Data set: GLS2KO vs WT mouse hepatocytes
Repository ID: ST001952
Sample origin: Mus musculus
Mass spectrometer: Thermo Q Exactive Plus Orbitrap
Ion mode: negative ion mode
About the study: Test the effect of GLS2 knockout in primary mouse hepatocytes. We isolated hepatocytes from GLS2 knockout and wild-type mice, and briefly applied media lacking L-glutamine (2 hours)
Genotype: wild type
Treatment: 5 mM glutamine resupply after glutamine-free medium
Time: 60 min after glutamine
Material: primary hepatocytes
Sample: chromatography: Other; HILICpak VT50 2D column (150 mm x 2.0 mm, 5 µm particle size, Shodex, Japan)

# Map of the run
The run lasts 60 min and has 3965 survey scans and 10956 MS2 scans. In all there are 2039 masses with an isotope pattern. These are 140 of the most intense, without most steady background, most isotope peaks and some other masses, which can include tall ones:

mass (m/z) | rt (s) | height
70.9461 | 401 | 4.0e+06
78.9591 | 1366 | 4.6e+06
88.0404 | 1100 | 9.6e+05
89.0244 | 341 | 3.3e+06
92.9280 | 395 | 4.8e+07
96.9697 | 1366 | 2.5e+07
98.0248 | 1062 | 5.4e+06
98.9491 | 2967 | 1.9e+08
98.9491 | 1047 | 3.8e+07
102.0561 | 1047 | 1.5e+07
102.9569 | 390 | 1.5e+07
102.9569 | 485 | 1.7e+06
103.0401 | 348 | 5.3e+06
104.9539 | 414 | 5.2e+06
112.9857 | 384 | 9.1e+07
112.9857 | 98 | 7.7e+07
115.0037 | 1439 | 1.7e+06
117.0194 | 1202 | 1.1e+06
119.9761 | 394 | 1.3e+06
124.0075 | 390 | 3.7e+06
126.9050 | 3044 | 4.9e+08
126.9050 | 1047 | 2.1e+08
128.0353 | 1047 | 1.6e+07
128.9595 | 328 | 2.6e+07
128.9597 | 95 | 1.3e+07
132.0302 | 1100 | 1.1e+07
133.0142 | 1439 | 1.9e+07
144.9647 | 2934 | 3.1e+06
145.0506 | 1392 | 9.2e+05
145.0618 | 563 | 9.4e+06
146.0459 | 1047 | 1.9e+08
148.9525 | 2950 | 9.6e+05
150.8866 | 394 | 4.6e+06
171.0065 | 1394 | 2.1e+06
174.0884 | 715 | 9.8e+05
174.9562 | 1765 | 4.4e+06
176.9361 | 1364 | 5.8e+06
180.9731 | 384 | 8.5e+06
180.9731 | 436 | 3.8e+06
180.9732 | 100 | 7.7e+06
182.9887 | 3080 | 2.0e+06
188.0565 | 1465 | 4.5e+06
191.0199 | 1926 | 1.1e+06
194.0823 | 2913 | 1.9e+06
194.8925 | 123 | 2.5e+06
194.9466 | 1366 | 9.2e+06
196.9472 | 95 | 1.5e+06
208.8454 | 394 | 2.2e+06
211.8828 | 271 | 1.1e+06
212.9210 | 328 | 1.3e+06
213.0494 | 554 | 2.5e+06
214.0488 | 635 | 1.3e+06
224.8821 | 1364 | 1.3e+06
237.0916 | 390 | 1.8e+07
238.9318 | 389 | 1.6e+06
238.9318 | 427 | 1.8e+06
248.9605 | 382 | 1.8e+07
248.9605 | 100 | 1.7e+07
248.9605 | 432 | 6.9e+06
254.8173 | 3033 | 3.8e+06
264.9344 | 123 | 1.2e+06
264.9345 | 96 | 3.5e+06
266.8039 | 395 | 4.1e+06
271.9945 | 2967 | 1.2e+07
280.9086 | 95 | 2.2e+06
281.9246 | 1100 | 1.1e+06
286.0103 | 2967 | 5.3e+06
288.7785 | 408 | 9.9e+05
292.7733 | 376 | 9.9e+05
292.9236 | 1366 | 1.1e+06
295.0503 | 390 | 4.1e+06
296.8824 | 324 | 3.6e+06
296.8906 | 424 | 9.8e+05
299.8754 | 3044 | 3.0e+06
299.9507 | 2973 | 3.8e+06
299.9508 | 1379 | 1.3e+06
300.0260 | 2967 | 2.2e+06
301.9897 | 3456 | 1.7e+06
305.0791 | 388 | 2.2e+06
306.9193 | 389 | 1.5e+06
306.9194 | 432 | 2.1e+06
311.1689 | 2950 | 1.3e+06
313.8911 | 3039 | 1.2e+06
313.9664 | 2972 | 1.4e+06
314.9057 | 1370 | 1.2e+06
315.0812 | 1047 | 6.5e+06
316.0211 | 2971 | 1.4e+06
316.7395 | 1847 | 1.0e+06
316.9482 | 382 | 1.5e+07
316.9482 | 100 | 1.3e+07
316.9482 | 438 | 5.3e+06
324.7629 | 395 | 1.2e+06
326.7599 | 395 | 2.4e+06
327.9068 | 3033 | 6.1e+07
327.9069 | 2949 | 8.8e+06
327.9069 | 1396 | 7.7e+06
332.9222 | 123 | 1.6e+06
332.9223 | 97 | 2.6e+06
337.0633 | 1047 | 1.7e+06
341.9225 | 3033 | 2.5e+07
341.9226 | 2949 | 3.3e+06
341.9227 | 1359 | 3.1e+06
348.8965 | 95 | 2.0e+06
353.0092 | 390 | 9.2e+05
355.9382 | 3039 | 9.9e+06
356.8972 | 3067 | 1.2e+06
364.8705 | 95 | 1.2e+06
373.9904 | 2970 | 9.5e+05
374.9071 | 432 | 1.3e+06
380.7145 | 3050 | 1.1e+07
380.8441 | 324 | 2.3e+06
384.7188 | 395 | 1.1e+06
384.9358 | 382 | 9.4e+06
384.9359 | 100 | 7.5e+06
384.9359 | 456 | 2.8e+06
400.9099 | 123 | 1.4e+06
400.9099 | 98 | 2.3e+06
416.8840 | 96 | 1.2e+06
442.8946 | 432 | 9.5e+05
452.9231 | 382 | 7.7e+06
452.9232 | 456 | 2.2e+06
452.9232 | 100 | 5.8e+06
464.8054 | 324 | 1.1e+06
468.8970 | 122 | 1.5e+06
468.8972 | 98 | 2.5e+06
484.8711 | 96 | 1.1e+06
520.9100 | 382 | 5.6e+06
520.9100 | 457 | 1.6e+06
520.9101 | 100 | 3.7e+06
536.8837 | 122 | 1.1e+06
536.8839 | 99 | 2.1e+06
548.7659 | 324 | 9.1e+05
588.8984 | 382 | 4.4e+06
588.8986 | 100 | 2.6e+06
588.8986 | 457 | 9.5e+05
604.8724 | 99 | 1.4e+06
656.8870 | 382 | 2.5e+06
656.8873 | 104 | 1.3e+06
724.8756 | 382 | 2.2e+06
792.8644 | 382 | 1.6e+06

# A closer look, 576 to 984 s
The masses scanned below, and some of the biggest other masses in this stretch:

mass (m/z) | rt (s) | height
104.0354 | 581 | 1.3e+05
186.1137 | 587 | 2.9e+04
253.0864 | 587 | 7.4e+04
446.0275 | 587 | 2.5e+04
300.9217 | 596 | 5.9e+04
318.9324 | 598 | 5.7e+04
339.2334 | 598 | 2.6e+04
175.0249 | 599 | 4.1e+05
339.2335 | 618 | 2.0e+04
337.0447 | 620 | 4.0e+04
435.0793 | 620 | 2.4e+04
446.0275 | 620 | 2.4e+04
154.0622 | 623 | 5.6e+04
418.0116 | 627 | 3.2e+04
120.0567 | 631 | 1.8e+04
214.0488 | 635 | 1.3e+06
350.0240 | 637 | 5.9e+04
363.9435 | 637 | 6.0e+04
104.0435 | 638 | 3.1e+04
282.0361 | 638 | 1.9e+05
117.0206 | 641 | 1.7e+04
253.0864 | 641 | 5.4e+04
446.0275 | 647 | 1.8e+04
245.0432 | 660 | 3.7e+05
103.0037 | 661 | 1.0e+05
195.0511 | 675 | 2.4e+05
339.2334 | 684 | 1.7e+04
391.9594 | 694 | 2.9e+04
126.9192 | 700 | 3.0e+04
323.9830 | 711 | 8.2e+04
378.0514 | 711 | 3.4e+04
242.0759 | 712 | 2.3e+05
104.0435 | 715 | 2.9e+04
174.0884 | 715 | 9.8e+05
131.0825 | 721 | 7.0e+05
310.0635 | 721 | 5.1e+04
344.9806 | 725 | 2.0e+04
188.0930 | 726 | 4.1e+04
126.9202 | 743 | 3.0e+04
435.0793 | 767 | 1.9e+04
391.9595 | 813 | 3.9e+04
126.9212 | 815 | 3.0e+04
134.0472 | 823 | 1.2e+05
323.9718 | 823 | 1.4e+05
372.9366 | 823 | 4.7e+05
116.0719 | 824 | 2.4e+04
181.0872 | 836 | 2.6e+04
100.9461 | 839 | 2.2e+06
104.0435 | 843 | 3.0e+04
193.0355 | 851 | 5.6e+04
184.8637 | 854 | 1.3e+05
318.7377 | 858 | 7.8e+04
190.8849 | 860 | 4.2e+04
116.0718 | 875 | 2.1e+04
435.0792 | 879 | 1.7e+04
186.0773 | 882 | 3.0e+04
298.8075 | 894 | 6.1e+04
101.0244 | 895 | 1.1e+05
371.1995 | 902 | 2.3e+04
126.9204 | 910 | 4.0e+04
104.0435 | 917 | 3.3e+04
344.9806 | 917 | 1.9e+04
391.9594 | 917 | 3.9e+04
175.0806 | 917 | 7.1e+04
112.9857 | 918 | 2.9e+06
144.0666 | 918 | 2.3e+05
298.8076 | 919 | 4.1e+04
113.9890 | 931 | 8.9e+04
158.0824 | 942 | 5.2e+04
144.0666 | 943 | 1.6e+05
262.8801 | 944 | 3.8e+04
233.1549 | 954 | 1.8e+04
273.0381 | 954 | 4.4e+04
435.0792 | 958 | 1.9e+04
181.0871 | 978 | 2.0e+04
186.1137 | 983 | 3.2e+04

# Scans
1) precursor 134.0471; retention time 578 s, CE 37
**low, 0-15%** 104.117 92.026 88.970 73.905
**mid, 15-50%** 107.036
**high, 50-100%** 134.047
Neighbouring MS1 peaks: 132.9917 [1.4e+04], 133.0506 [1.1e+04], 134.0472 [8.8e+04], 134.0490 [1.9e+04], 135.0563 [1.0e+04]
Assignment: Composition C5H4N5-; not identified further.
Annotated peaks:
  134.047 C5H4N5- precursor
  107.036 C4H3N4-
  92.026 C4H2N3-

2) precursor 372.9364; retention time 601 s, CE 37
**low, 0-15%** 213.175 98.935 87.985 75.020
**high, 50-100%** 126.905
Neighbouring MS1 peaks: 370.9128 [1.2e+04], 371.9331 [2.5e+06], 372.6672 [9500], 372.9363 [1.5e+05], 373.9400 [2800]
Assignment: Reads as inorganic or metal-containing ion.

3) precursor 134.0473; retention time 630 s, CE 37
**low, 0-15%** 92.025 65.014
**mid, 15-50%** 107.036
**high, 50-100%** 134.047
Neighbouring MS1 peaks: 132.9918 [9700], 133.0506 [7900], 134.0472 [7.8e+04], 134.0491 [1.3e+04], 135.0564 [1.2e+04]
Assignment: [M-H]- of C5H5N5: Adenine, Nc1nc[nH]c2ncnc1-2.
Annotated peaks:
  134.047 C5H4N5- precursor
  107.036 C4H3N4-
  92.025 C4H2N3-
  65.014 C3HN2-
Chance of each structure for C5H5N5 [M-H]-:
  Adenine, Nc1nc[nH]c2ncnc1-2: 0.95
  not listed: 0.05

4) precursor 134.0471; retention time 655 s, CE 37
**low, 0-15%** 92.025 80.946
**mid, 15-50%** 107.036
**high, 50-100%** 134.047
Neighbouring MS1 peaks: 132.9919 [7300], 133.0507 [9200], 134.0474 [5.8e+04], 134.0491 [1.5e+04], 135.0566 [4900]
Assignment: Composition C5H4N5-; not identified further.
Annotated peaks:
  134.047 C5H4N5- precursor
  107.036 C4H3N4-
  92.025 C4H2N3-

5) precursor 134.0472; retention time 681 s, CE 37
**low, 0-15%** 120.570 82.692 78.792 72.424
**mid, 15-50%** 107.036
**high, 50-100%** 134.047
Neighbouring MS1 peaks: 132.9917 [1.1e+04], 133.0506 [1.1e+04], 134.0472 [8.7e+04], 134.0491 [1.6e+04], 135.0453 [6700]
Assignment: Composition C5H4N5-; not identified further. This scan alone may not settle the call.
Annotated peaks:
  134.047 C5H4N5- precursor
  107.036 C4H3N4-

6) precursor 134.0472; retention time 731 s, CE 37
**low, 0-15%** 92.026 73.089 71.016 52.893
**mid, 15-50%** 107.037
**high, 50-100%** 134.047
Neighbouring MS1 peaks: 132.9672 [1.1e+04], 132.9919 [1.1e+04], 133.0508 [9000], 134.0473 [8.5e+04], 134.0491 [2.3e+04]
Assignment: Composition C5H4N5-; not identified further.
Annotated peaks:
  134.047 C5H4N5- precursor
  107.037 C4H3N4-
  92.026 C4H2N3-

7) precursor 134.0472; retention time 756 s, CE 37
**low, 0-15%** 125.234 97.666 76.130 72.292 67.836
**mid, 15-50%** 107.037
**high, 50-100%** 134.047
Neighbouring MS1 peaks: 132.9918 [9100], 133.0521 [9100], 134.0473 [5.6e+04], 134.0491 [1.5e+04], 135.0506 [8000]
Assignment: Composition C5H4N5-; not identified further. This scan alone may not settle the call.
Annotated peaks:
  134.047 C5H4N5- precursor
  107.037 C4H3N4-

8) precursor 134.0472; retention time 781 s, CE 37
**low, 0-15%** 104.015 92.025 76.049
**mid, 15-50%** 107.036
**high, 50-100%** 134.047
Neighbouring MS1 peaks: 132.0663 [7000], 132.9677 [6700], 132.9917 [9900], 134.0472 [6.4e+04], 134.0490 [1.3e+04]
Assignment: Composition C5H4N5-; not identified further.
Annotated peaks:
  134.047 C5H4N5- precursor
  107.036 C4H3N4-
  92.025 C4H2N3-

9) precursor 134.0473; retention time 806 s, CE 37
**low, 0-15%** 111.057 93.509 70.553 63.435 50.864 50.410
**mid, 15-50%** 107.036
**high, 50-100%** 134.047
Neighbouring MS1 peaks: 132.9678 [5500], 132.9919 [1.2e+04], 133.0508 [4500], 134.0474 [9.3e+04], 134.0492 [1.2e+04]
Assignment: Composition C5H4N5-; not identified further. This scan alone may not settle the call.
Annotated peaks:
  134.047 C5H4N5- precursor
  107.036 C4H3N4-

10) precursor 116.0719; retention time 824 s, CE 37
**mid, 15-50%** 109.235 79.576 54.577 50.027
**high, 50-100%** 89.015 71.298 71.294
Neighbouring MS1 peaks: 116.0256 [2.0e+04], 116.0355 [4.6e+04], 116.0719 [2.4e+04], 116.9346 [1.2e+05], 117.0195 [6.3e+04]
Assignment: Ion formula probably C5H10NO2-. May be an in-source fragment. Some main peaks are unassigned, so the spectrum may be mixed. The spectrum may be mixed.

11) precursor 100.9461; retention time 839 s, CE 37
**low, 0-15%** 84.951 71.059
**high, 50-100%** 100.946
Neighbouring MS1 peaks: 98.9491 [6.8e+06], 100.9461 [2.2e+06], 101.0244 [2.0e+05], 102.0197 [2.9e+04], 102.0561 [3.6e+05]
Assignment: Reads as inorganic or metal-containing ion.

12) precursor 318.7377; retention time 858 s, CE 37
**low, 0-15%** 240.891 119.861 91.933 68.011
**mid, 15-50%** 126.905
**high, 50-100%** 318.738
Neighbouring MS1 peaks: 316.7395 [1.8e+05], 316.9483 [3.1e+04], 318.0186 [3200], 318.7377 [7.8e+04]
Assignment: Reads as inorganic or metal-containing ion.

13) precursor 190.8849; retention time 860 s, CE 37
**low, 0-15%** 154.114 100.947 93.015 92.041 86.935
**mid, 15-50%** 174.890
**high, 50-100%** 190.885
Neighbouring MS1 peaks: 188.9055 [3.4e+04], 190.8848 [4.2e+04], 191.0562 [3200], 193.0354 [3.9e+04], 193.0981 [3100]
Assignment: Reads as inorganic or metal-containing ion.

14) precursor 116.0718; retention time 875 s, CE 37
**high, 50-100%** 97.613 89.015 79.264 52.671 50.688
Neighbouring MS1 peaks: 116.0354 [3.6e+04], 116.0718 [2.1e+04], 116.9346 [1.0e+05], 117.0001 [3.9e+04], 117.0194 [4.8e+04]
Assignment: Ion formula probably C5H10NO2-. May be an in-source fragment. Some main peaks are unassigned, so the spectrum may be mixed. The spectrum may be mixed.

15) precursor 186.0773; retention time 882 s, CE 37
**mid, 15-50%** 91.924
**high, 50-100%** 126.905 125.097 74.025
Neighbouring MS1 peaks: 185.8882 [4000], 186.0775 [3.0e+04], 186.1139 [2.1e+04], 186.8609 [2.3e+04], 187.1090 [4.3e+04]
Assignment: Ion formula probably C8H12NO4-. Some main peaks are unassigned, so the spectrum may be mixed.

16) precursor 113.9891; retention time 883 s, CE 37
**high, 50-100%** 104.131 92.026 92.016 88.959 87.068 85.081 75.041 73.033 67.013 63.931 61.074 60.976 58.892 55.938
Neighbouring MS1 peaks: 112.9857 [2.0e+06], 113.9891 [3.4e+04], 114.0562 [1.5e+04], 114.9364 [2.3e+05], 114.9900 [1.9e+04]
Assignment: Ion formula probably C2F3O2-. The selected precursor is its M+1 isotope peak.

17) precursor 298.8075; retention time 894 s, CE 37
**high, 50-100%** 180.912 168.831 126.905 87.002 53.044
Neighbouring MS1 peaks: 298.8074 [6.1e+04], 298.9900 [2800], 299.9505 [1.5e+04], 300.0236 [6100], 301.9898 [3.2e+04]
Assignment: Reads as inorganic or metal-containing ion.

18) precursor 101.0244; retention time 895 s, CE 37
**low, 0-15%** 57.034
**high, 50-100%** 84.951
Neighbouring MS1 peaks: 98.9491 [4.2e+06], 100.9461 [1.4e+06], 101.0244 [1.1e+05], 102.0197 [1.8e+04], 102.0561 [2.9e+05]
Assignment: Likely formula C4H6O3 ([M-H]-, ion C4H5O3-). The spectrum may be mixed.

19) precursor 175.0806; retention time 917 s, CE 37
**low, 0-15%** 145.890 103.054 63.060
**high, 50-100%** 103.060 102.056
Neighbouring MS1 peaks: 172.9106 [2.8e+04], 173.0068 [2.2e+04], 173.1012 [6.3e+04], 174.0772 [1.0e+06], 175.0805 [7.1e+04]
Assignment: Likely formula C8H16O2S ([M-H]-, ion C8H15O2S-). Some main peaks are unassigned, so the spectrum may be mixed.

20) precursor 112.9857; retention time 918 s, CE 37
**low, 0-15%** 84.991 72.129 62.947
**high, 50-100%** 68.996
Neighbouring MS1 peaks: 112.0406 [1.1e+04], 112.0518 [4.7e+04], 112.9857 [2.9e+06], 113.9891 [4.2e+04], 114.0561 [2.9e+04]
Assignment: [M-H]- of C2HF3O2, probably Trifluoroacetic acid, O=C(O)C(F)(F)F.
Annotated peaks:
  84.991 CF3O-
  68.996 CF3-
Chance of each structure for C2HF3O2 [M-H]-:
  Trifluoroacetic acid, O=C(O)C(F)(F)F: 0.80
  not listed: 0.20

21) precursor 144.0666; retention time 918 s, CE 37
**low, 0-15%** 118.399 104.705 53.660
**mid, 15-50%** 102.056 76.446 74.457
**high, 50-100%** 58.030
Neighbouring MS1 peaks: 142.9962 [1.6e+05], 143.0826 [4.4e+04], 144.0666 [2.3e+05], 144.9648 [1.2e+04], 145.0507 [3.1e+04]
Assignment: [M-H]- of C6H11NO3; best candidate, uncertain: 4-acetamidobutanoate, CC(=O)NCCCC(=O)O. Class: Carboxylic acids and derivatives.
Annotated peaks:
  102.056 C4H8NO2-
  58.030 C2H4NO-
Chance of each structure for C6H11NO3 [M-H]-:
  4-acetamidobutanoate, CC(=O)NCCCC(=O)O: 0.69
  2-acetamidobutanoic acid, CCC(NC(C)=O)C(=O)O: 0.03
  3-acetamidobutanoic acid, CC(=O)NC(C)CC(=O)O: 0.03
  not listed: 0.25

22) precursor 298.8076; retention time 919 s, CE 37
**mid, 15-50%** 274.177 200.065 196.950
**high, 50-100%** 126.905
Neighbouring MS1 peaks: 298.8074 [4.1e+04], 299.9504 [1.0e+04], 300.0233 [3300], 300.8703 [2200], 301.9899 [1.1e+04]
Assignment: Reads as inorganic or metal-containing ion.

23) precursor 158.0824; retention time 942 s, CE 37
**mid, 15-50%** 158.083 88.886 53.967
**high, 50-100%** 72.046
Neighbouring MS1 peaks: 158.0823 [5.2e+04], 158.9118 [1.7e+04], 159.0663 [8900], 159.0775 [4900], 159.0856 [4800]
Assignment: Likely formula C7H13NO3 ([M-H]-, ion C7H12NO3-).
Annotated peaks:
  158.083 C7H12NO3- precursor
  72.046 C3H6NO-

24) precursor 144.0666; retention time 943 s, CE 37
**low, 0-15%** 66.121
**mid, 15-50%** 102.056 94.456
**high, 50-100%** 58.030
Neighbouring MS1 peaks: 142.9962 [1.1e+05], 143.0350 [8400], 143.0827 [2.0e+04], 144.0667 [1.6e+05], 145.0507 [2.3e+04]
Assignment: [M-H]- of C6H11NO3; best candidate, uncertain: 4-acetamidobutanoate, CC(=O)NCCCC(=O)O. Class: Carboxylic acids and derivatives.
Annotated peaks:
  102.056 C4H8NO2-
  58.030 C2H4NO-
Chance of each structure for C6H11NO3 [M-H]-:
  4-acetamidobutanoate, CC(=O)NCCCC(=O)O: 0.69
  2-acetamidobutanoic acid, CCC(NC(C)=O)C(=O)O: 0.03
  3-acetamidobutanoic acid, CC(=O)NC(C)CC(=O)O: 0.03
  not listed: 0.25

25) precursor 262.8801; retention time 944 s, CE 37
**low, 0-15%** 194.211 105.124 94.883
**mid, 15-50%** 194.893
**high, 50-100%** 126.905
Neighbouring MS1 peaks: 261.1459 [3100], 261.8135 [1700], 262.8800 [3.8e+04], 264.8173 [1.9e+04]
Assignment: Reads as inorganic or metal-containing ion.

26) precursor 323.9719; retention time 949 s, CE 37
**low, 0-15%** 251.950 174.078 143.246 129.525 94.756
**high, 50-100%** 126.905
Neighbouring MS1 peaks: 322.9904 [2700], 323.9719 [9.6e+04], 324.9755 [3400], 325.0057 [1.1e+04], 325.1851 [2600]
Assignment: Reads as inorganic or metal-containing ion. This scan alone may not settle the call.

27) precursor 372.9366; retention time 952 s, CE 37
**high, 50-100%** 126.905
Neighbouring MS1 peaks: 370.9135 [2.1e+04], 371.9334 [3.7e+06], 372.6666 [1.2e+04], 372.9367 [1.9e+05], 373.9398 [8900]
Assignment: Reads as inorganic or metal-containing ion.

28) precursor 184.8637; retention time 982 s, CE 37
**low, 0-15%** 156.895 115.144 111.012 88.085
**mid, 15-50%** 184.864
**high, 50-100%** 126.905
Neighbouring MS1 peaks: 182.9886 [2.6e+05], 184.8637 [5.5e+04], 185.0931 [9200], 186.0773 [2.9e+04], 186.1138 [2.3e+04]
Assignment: Reads as inorganic or metal-containing ion.

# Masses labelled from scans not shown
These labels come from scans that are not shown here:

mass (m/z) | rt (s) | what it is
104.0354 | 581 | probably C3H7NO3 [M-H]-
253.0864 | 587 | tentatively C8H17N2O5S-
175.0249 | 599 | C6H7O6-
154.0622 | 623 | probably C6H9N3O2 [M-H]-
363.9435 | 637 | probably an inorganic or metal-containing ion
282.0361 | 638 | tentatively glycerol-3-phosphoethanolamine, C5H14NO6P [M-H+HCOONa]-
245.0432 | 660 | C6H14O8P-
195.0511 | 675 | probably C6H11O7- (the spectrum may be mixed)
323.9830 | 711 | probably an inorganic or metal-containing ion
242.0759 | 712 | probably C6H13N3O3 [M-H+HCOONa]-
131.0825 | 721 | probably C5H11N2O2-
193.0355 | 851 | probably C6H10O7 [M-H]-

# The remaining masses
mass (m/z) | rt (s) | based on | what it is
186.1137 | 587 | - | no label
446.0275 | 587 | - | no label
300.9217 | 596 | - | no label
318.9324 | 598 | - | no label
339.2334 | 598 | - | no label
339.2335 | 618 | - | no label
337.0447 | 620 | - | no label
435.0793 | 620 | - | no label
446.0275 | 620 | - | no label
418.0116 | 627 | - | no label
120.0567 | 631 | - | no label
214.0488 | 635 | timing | probably [M-H]- of the molecule that gives 282.0361 (tentatively glycerol-3-phosphoethanolamine)
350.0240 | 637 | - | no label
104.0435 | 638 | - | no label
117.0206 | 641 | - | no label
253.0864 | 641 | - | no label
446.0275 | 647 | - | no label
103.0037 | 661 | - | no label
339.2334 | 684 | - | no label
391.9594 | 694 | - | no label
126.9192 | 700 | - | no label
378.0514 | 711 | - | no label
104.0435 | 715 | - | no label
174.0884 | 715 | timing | probably [M-H]- of the molecule that gives 242.0759 (C6H13N3O3)
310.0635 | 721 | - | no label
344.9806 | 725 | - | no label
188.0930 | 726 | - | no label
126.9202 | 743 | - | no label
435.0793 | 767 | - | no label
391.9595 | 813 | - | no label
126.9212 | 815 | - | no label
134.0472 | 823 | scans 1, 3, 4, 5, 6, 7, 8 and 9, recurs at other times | Adenine, C5H5N5 [M-H]- (perhaps background, or a peak's tail)
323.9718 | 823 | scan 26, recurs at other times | probably an inorganic or metal-containing ion (perhaps background, or a peak's tail)
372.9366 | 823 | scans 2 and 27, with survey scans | probably an isotope peak of 371.9333
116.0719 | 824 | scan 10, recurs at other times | tentatively C5H10NO2- (the spectrum may be mixed) (perhaps background, or a peak's tail)
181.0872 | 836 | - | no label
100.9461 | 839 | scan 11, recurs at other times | probably an inorganic or metal-containing ion (perhaps background, or a peak's tail)
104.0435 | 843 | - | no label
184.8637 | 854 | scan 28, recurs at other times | probably an inorganic or metal-containing ion (perhaps background, or a peak's tail)
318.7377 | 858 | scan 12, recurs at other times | probably an inorganic or metal-containing ion (perhaps background, or a peak's tail)
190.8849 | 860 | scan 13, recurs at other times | probably an inorganic or metal-containing ion (perhaps background, or a peak's tail)
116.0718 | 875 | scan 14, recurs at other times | tentatively C5H10NO2- (the spectrum may be mixed) (perhaps background, or a peak's tail)
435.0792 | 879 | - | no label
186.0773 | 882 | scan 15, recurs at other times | tentatively C8H12NO4- (the spectrum may be mixed) (perhaps background, or a peak's tail)
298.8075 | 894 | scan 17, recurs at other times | probably an inorganic or metal-containing ion (perhaps background, or a peak's tail)
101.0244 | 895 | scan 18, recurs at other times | probably C4H6O3 [M-H]- (the spectrum may be mixed) (perhaps background, or a peak's tail)
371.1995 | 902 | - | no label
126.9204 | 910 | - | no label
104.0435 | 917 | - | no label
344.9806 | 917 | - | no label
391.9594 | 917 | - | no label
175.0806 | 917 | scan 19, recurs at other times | probably C8H16O2S [M-H]- (the spectrum may be mixed) (perhaps background, or a peak's tail)
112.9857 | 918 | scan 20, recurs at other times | likely Trifluoroacetic acid, C2HF3O2 [M-H]-, usually a lab contaminant (perhaps background, or a peak's tail)
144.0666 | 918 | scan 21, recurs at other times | tentatively 4-acetamidobutanoate, C6H11NO3 [M-H]- (perhaps background, or a peak's tail)
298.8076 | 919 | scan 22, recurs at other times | probably an inorganic or metal-containing ion (perhaps background, or a peak's tail)
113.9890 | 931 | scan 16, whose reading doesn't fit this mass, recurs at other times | no label (perhaps background, or a peak's tail)
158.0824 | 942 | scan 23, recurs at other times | probably C7H13NO3 [M-H]- (perhaps background, or a peak's tail)
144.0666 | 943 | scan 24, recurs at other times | tentatively 4-acetamidobutanoate, C6H11NO3 [M-H]- (perhaps background, or a peak's tail)
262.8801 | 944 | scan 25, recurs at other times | probably an inorganic or metal-containing ion (perhaps background, or a peak's tail)
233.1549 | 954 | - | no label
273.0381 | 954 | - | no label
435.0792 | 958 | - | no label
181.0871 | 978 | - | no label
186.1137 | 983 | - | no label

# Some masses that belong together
- At 638 s, 2 masses probably come from one molecule, tentatively glycerol-3-phosphoethanolamine (C5H14NO6P): 282.0361 [M-H+HCOONa]- and 214.0488 [M-H]-.
- At 712 s, 2 masses probably come from one molecule, C6H13N3O3: 242.0759 [M-H+HCOONa]- and 174.0884 [M-H]-.